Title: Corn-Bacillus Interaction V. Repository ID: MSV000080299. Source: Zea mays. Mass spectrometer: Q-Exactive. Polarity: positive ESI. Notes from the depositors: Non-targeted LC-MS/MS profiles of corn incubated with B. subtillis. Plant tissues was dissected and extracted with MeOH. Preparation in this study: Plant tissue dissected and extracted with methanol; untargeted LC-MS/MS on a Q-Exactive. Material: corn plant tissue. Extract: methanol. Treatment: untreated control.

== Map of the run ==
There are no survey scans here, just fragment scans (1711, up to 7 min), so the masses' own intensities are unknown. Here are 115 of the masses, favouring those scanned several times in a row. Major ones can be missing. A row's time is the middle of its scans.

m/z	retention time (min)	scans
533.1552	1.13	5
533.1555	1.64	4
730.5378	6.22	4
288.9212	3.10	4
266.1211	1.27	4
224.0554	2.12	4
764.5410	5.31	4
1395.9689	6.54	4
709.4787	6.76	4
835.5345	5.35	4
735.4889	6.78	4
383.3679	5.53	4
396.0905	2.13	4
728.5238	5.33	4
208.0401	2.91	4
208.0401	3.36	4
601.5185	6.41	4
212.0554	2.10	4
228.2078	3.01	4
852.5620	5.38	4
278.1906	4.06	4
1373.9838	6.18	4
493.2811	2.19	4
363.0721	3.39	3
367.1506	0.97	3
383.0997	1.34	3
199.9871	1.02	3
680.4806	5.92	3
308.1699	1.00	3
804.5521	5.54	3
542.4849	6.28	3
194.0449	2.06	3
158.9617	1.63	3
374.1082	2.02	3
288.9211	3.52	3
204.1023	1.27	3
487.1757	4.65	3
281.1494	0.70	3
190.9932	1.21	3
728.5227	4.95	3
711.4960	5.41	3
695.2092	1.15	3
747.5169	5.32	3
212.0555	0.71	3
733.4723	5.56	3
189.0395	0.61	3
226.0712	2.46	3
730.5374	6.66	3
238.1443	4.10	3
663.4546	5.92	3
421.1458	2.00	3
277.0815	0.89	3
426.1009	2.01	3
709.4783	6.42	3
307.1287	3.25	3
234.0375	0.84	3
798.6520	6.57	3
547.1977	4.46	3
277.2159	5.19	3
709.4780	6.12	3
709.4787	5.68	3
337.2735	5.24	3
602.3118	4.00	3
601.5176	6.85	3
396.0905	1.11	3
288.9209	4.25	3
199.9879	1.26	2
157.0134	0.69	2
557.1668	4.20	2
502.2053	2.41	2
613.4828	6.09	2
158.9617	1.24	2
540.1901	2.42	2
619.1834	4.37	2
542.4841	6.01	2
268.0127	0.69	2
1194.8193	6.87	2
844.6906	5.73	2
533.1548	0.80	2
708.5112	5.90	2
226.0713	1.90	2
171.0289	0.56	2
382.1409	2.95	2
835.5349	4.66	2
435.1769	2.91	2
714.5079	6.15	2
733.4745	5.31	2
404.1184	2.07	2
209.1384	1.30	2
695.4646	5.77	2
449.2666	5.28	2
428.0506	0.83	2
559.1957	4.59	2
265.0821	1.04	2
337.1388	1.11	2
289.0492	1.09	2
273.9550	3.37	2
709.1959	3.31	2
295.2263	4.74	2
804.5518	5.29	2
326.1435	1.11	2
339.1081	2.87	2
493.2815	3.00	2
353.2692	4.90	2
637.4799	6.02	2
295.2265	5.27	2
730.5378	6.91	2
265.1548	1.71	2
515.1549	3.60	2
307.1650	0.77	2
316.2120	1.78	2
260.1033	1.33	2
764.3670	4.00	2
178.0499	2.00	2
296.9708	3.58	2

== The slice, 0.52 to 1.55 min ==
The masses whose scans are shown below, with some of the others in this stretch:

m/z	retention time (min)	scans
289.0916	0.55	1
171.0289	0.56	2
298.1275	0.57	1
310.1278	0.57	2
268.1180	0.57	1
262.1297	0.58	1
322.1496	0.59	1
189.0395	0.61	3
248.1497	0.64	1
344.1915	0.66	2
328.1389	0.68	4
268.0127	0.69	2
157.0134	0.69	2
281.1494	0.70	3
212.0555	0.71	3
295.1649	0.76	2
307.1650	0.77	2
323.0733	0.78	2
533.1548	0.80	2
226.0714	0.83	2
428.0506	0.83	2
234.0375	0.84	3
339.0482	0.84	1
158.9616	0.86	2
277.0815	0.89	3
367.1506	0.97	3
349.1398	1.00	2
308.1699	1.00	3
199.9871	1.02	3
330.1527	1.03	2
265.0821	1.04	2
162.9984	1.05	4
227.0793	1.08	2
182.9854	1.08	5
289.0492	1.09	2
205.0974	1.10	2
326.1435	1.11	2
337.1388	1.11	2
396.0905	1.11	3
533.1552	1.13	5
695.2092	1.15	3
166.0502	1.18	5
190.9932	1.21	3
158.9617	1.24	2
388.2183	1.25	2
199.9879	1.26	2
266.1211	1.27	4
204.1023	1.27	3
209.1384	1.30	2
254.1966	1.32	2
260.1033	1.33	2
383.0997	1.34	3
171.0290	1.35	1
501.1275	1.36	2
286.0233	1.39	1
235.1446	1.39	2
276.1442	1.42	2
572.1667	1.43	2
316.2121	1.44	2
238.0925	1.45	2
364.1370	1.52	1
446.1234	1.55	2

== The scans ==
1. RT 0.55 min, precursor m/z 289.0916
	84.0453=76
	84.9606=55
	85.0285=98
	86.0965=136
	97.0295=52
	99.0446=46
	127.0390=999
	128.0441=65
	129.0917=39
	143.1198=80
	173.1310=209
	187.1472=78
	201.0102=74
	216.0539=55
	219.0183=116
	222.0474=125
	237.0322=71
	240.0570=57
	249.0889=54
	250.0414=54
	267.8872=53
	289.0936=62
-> Losses from the precursor: C6H10O5 to 127.0390. Fragments with one fitting formula: 86.0965 C5H12N+, 85.0285 C4H5O2+, 84.0453 C4H6NO+.

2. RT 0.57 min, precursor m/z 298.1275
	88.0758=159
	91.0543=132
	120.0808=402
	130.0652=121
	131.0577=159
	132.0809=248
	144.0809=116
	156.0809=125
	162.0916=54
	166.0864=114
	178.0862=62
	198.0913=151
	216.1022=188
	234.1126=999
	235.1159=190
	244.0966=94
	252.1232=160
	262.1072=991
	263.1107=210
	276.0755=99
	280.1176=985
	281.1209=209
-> Level 3: related to the [M+H]+ ion of a known compound, O=CC(NC(Cc1ccccc1)C(=O)O)C(O)C(O)C(O)CO, with -CH2O (-30.0106 Da). So [M+H]+ of C14H19NO6. The scaffold is a hypothesis.
Assigned peaks:
280.1176: C14H18NO5+ (loss of H2O)
262.1072: C14H16NO4+ (loss of 2 H2O)
252.1232: C13H18NO4+ (loss of CH2O2)
244.0966: C14H14NO3+ (loss of 3 H2O)
234.1126: C13H16NO3+ (loss of CH2O2 + H2O)
216.1022: C13H14NO2+
198.0913: C13H12NO+
178.0862: C10H12NO2+
166.0864: C9H12NO2+
162.0916: C10H12NO+
156.0809: C11H10N+
144.0809: C10H10N+
132.0809: C9H10N+
130.0652: C9H8N+
120.0808: C8H10N+
91.0543: C7H7+

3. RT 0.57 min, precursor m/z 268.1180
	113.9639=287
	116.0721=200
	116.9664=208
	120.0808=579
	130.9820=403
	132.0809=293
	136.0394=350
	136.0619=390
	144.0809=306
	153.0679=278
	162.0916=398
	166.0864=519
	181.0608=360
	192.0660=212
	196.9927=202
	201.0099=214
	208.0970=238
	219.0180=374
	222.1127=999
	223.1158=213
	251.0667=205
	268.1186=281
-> Ion formula C13H18NO5+; adduct and structure open.

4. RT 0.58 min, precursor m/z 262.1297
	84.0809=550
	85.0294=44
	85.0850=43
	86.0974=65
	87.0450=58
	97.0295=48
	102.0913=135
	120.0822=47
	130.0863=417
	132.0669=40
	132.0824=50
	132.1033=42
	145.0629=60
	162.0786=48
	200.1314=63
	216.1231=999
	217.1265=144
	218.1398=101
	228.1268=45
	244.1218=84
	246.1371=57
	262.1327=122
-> Ion C11H20NO6+, likely [M+H]+ of C11H19NO6; structure open. Estimated probability 0.93. Likely class: Carboxylic acids and derivatives.
Assigned peaks:
218.1398: C10H20NO4+ (loss of CO2)
216.1231: C10H18NO4+ (loss of CH2O2)
130.0863: C6H12NO2+
102.0913: C5H12NO+
87.0450: C4H7O2+
86.0974: C5H12N+
85.0294: C4H5O2+
84.0809: C5H10N+

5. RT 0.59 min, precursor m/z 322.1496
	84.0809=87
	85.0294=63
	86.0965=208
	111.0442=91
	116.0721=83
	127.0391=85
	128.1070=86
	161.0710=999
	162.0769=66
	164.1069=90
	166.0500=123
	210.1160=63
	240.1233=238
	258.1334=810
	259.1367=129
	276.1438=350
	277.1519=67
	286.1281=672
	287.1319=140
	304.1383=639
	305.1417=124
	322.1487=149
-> Ion C13H24NO8+, likely [M+H]+ of C13H23NO8; structure open. Estimated probability 0.95.
Assigned peaks:
322.1487: C13H24NO8+ (precursor)
304.1383: C13H22NO7+ (loss of H2O)
286.1281: C13H20NO6+ (loss of 2 H2O)
276.1438: C12H22NO6+ (loss of CH2O2)
258.1334: C12H20NO5+ (loss of CH2O2 + H2O)
240.1233: C12H18NO4+
166.0500: C8H8NO3+
164.1069: C10H14NO+
128.1070: C7H14NO+
127.0391: C6H7O3+
111.0442: C6H7O2+
86.0965: C5H12N+
85.0294: C4H5O2+
84.0809: C5H10N+

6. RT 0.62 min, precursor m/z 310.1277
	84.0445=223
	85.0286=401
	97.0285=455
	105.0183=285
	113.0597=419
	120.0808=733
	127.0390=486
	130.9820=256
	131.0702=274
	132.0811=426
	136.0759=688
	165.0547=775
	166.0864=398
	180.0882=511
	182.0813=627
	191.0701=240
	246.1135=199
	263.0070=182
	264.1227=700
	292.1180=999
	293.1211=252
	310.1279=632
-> Best ion formula, uncertain: C15H20NO6+. Another ion of the same compound would help confirm this. Estimated probability 0.68.
Assigned peaks:
310.1279: C15H20NO6+ (precursor)
292.1180: C15H18NO5+ (loss of H2O)
264.1227: C14H18NO4+ (loss of CH2O2)
246.1135: C14H16NO3+ (loss of CH2O2 + H2O)
191.0701: C11H11O3+
182.0813: C9H12NO3+
166.0864: C9H12NO2+
165.0547: C9H9O3+
136.0759: C8H10NO+
132.0811: C9H10N+
131.0702: C6H11O3+
127.0390: C6H7O3+
120.0808: C8H10N+
113.0597: C6H9O2+
105.0183: C3H5O4+
97.0285: C5H5O2+
85.0286: C4H5O2+
84.0445: C4H6NO+

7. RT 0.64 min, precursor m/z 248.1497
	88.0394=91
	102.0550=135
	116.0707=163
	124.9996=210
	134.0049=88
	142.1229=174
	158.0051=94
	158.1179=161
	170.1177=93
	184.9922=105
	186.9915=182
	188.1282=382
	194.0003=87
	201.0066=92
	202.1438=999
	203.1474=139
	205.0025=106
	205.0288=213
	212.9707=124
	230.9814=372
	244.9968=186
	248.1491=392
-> Ion C11H22NO5+, likely [M+H]+ of C11H21NO5; structure open. Estimated probability 0.80. Likely class: Carboxylic acids and derivatives.
Assigned peaks:
248.1491: C11H22NO5+ (precursor)
202.1438: C10H20NO3+ (loss of CH2O2)
188.1282: C9H18NO3+ (loss of C2H4O2)
170.1177: C9H16NO2+ (loss of C2H6O3)
158.1179: C8H16NO2+ (loss of C3H6O3)
142.1229: C8H16NO+
116.0707: C5H10NO2+
102.0550: C4H8NO2+
88.0394: C3H6NO2+

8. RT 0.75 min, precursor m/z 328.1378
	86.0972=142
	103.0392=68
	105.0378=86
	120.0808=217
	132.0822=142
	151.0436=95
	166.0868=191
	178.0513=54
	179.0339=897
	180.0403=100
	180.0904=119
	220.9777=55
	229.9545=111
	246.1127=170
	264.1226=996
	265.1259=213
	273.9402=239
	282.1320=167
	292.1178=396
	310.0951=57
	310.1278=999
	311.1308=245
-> Best ion formula, uncertain: C15H22NO7+. Estimated probability 0.59.
Assigned peaks:
310.1278: C15H20NO6+ (loss of H2O)
292.1178: C15H18NO5+ (loss of 2 H2O)
264.1226: C14H18NO4+ (loss of CH2O2 + H2O)
246.1127: C14H16NO3+
179.0339: C9H7O4+
166.0868: C9H12NO2+
120.0808: C8H10N+
103.0392: C4H7O3+
86.0972: C5H12N+

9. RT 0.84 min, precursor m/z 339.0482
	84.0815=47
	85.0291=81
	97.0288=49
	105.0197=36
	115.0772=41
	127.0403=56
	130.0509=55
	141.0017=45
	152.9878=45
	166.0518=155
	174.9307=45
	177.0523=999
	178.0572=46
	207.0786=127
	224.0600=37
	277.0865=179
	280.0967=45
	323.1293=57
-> Best ion formula, uncertain: C16H12NaO7+.

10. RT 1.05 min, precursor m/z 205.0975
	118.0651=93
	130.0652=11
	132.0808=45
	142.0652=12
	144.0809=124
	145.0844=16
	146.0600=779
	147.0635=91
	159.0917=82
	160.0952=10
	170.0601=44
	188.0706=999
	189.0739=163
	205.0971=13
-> Level 2: Tryptophan | C11H12N2O2 | [M+H]+ | NC(Cc1c[nH]c2ccccc12)C(=O)O The spectrum does not separate it from O=C(O)CNCc1c[nH]c2ccccc12.
Assigned peaks:
205.0971: C11H13N2O2+ (precursor)
188.0706: C11H10NO2+ (loss of NH3)
170.0601: C11H8NO+ (loss of H2O + NH3)
159.0917: C10H11N2+ (loss of CH2O2)
146.0600: C9H8NO+ (loss of C2H5NO)
144.0809: C10H10N+ (loss of CH3NO2)
142.0652: C10H8N+ (loss of CH5NO2)
132.0808: C9H10N+ (loss of C2H3NO2)
130.0652: C9H8N+ (loss of C2H5NO2)
118.0651: C8H8N+ (loss of C3H5NO2)

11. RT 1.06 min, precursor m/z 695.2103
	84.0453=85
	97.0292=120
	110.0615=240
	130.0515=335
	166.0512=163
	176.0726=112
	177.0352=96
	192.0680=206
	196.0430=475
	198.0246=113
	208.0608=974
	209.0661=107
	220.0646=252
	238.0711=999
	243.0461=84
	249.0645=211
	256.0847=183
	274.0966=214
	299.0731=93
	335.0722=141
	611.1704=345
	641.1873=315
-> Fragments with one fitting formula: 97.0292 C5H5O2+, 84.0453 C4H6NO+.

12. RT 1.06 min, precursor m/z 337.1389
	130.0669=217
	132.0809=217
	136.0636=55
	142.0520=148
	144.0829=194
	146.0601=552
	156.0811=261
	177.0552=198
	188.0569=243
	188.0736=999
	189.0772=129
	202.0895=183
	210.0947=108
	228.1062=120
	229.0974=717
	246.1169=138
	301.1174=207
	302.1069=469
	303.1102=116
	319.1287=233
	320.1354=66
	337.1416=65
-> Ion C16H21N2O6+, likely [M+H]+ of C16H20N2O6; structure open.

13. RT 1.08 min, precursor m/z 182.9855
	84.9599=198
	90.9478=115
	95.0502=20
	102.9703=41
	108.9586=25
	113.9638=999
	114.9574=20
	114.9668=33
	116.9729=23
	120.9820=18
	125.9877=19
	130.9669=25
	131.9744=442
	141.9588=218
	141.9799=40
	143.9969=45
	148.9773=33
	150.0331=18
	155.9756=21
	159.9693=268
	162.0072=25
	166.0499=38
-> Likely inorganic or metal-containing ion. Estimated probability 0.80.

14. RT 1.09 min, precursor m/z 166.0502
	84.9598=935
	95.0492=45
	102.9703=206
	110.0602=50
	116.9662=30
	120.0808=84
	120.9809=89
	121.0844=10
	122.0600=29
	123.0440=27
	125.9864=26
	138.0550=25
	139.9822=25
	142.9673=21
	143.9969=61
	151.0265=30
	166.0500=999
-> Probably not a sample metabolite as such: calcium adduct ion, CaC2H12N3O3+. Estimated probability 0.59.

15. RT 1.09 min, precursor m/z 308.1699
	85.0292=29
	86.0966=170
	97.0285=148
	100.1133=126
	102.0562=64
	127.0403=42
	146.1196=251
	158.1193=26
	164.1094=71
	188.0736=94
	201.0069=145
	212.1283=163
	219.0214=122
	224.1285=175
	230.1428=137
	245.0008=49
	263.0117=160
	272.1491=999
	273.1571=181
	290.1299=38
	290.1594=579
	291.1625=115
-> Best ion formula, uncertain: C13H26NO7+. This scan alone may not settle the call. Estimated probability 0.72.
Assigned peaks:
290.1594: C13H24NO6+ (loss of H2O)
272.1491: C13H22NO5+ (loss of 2 H2O)
224.1285: C12H18NO3+
212.1283: C11H18NO3+
97.0285: C5H5O2+
86.0966: C5H12N+

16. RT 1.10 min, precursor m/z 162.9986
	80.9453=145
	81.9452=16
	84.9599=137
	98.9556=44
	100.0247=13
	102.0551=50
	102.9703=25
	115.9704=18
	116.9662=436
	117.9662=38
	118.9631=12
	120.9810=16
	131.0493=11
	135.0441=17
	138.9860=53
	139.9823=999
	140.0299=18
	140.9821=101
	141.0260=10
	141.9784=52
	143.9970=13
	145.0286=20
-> Likely inorganic or metal-containing ion. Estimated probability 0.80.

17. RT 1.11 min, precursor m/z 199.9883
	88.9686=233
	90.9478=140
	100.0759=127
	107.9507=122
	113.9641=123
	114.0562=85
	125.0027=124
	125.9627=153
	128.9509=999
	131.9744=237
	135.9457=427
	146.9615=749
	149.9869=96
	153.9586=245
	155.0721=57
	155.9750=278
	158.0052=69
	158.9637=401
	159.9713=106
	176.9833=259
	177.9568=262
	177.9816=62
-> Likely inorganic or metal-containing ion. Estimated probability 0.80.

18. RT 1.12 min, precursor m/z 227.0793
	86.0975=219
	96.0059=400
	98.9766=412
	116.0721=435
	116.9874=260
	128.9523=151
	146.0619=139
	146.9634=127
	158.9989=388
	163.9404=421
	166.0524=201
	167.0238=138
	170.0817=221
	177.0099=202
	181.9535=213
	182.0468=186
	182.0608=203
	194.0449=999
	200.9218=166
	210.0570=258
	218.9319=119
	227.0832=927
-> Elutes with scan 10, and the two masses fit one molecule, C11H12N2O2, as [M+H]+ there and [M+Na]+ here. Without that clue: Fragments with one fitting formula: 170.0817 C8H12NO3+.

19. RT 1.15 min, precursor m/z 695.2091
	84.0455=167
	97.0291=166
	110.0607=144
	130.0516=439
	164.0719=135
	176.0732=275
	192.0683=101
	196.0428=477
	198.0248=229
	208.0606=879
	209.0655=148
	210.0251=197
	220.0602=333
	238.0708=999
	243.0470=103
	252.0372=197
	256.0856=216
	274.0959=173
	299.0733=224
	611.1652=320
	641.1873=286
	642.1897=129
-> Fragments with one fitting formula: 110.0607 C6H8NO+, 97.0291 C5H5O2+.

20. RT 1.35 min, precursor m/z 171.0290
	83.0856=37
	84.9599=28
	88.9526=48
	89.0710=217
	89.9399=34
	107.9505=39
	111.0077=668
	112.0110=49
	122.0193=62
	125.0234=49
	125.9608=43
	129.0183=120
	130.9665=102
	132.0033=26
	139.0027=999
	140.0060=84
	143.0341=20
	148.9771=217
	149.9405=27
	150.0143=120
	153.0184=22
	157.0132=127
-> Ion C7H7O5+, likely [M+H]+ of C7H6O5; structure open. Estimated probability 0.83.
Candidates for C7H6O5 [M+H]+, with the chance of each:
methyl 2-(2,5-dioxofuran-3-yl)acetate, COC(=O)CC1=CC(=O)OC1=O, p=0.35
none of these, p=0.65
Assigned peaks:
157.0132: C6H5O5+ (loss of CH2)
129.0183: C5H5O4+ (loss of C2H2O)
125.0234: C6H5O3+ (loss of CH2O2)
111.0077: C5H3O3+ (loss of C2H4O2)

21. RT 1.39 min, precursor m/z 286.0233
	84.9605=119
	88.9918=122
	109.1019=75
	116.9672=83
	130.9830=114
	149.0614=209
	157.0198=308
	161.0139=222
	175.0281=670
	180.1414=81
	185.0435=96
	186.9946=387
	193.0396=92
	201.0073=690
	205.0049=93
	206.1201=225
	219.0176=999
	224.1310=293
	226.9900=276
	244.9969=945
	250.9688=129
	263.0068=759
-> No confident match or formula.

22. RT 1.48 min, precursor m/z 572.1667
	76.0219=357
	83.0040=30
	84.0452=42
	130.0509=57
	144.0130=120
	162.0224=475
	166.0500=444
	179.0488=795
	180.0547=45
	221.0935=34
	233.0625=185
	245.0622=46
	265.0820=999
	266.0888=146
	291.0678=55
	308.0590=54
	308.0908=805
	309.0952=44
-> Best ion formula, uncertain: C22H30N5O11S+. Estimated probability 0.83.
Assigned peaks:
265.0820: C12H13N2O5+
166.0500: C8H8NO3+
162.0224: C5H8NO3S+
130.0509: C5H8NO3+
84.0452: C4H6NO+
76.0219: C2H6NS+

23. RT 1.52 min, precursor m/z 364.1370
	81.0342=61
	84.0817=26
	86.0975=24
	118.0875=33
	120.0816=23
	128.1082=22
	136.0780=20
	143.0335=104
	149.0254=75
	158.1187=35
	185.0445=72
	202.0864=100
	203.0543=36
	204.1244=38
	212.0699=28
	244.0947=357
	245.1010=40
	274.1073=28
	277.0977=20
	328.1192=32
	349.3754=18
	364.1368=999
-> Best ion formula, uncertain: C16H23NNaO7+. Estimated probability 0.77.
Assigned peaks:
364.1368: C16H23NNaO7+ (precursor)
274.1073: C15H16NO4+
244.0947: C12H15NNaO3+
212.0699: C13H10NO2+
203.0543: C8H11O6+
202.0864: C12H12NO2+
185.0445: C8H9O5+
143.0335: C6H7O4+
120.0816: C8H10N+
84.0817: C5H10N+
81.0342: C5H5O+

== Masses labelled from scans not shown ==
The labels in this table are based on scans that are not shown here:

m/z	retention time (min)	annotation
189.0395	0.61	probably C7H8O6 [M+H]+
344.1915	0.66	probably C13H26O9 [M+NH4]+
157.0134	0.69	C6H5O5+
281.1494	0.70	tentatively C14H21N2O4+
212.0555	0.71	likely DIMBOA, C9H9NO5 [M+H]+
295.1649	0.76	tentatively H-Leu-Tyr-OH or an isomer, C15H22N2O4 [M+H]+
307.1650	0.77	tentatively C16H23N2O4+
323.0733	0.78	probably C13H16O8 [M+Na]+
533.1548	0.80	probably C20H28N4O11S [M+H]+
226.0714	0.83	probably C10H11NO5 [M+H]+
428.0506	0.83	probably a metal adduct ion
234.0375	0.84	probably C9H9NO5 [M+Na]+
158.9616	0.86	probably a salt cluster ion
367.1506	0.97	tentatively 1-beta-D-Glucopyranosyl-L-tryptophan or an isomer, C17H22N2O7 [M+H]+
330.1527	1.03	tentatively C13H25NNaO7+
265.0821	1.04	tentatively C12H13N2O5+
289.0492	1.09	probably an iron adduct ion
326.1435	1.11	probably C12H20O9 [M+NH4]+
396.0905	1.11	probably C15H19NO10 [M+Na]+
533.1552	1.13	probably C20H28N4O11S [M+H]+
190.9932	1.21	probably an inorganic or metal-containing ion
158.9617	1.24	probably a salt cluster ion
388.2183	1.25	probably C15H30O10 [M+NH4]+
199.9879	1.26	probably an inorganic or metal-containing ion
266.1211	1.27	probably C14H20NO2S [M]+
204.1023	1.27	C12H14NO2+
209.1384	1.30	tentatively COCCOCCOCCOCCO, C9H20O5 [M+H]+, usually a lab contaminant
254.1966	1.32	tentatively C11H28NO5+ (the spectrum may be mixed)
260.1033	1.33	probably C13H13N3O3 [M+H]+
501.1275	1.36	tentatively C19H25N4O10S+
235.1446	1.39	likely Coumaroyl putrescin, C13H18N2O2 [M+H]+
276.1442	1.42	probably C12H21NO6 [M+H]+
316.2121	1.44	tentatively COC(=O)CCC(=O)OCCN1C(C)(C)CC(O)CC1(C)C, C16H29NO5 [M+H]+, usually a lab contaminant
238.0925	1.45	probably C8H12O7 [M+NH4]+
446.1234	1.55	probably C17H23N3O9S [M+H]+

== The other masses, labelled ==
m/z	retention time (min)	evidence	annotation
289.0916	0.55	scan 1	no label
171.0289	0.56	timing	probably [M+H-H2O]+ of the molecule that gives 189.0395 (C7H8O6)
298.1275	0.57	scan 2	probably C14H19NO6 [M+H]+
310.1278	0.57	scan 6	tentatively C15H20NO6+
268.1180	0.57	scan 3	probably C13H18NO5+
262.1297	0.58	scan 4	probably C11H19NO6 [M+H]+
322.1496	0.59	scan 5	probably C13H23NO8 [M+H]+
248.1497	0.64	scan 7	probably C11H21NO5 [M+H]+
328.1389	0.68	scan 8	tentatively C15H22NO7+
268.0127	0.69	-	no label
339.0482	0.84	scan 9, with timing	tentatively C16H12NaO7+, though it may just be [M+K]+ of the molecule that gives 323.0733 (C13H16O8)
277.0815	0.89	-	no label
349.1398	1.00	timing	probably [M+H-H2O]+ of the molecule that gives 367.1506 (tentatively 1-beta-D-Glucopyranosyl-L-tryptophan or an isomer)
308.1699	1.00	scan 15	tentatively C13H26NO7+
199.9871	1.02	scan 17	probably an inorganic or metal-containing ion
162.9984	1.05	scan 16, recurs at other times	probably an inorganic or metal-containing ion (perhaps background, or a peak's tail)
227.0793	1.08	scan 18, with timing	probably [M+Na]+ of the molecule that gives 205.0974 (putatively Tryptophan or an isomer)
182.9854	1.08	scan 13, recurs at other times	probably an inorganic or metal-containing ion (perhaps background, or a peak's tail)
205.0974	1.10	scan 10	putatively Tryptophan or an isomer, C11H12N2O2 [M+H]+
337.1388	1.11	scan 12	probably C16H20N2O6 [M+H]+
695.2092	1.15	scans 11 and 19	no label
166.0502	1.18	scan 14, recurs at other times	probably a calcium adduct ion (perhaps background, or a peak's tail)
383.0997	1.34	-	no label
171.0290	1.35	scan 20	probably C7H6O5 [M+H]+
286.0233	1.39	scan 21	no label
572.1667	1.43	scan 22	tentatively C22H30N5O11S+
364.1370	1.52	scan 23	tentatively C16H23NNaO7+

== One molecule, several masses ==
- At 0.61 min, 2 masses probably come from one molecule, C7H8O6: 189.0395 [M+H]+ and 171.0289 [M+H-H2O]+.
- At 0.97 min, 2 masses probably come from one molecule, tentatively 1-beta-D-Glucopyranosyl-L-tryptophan or an isomer (C17H22N2O7): 367.1506 [M+H]+ and 349.1398 [M+H-H2O]+.
- At 1.10 min, 2 masses probably come from one molecule, putatively Tryptophan or an isomer (C11H12N2O2): 205.0974 [M+H]+ and 227.0793 [M+Na]+.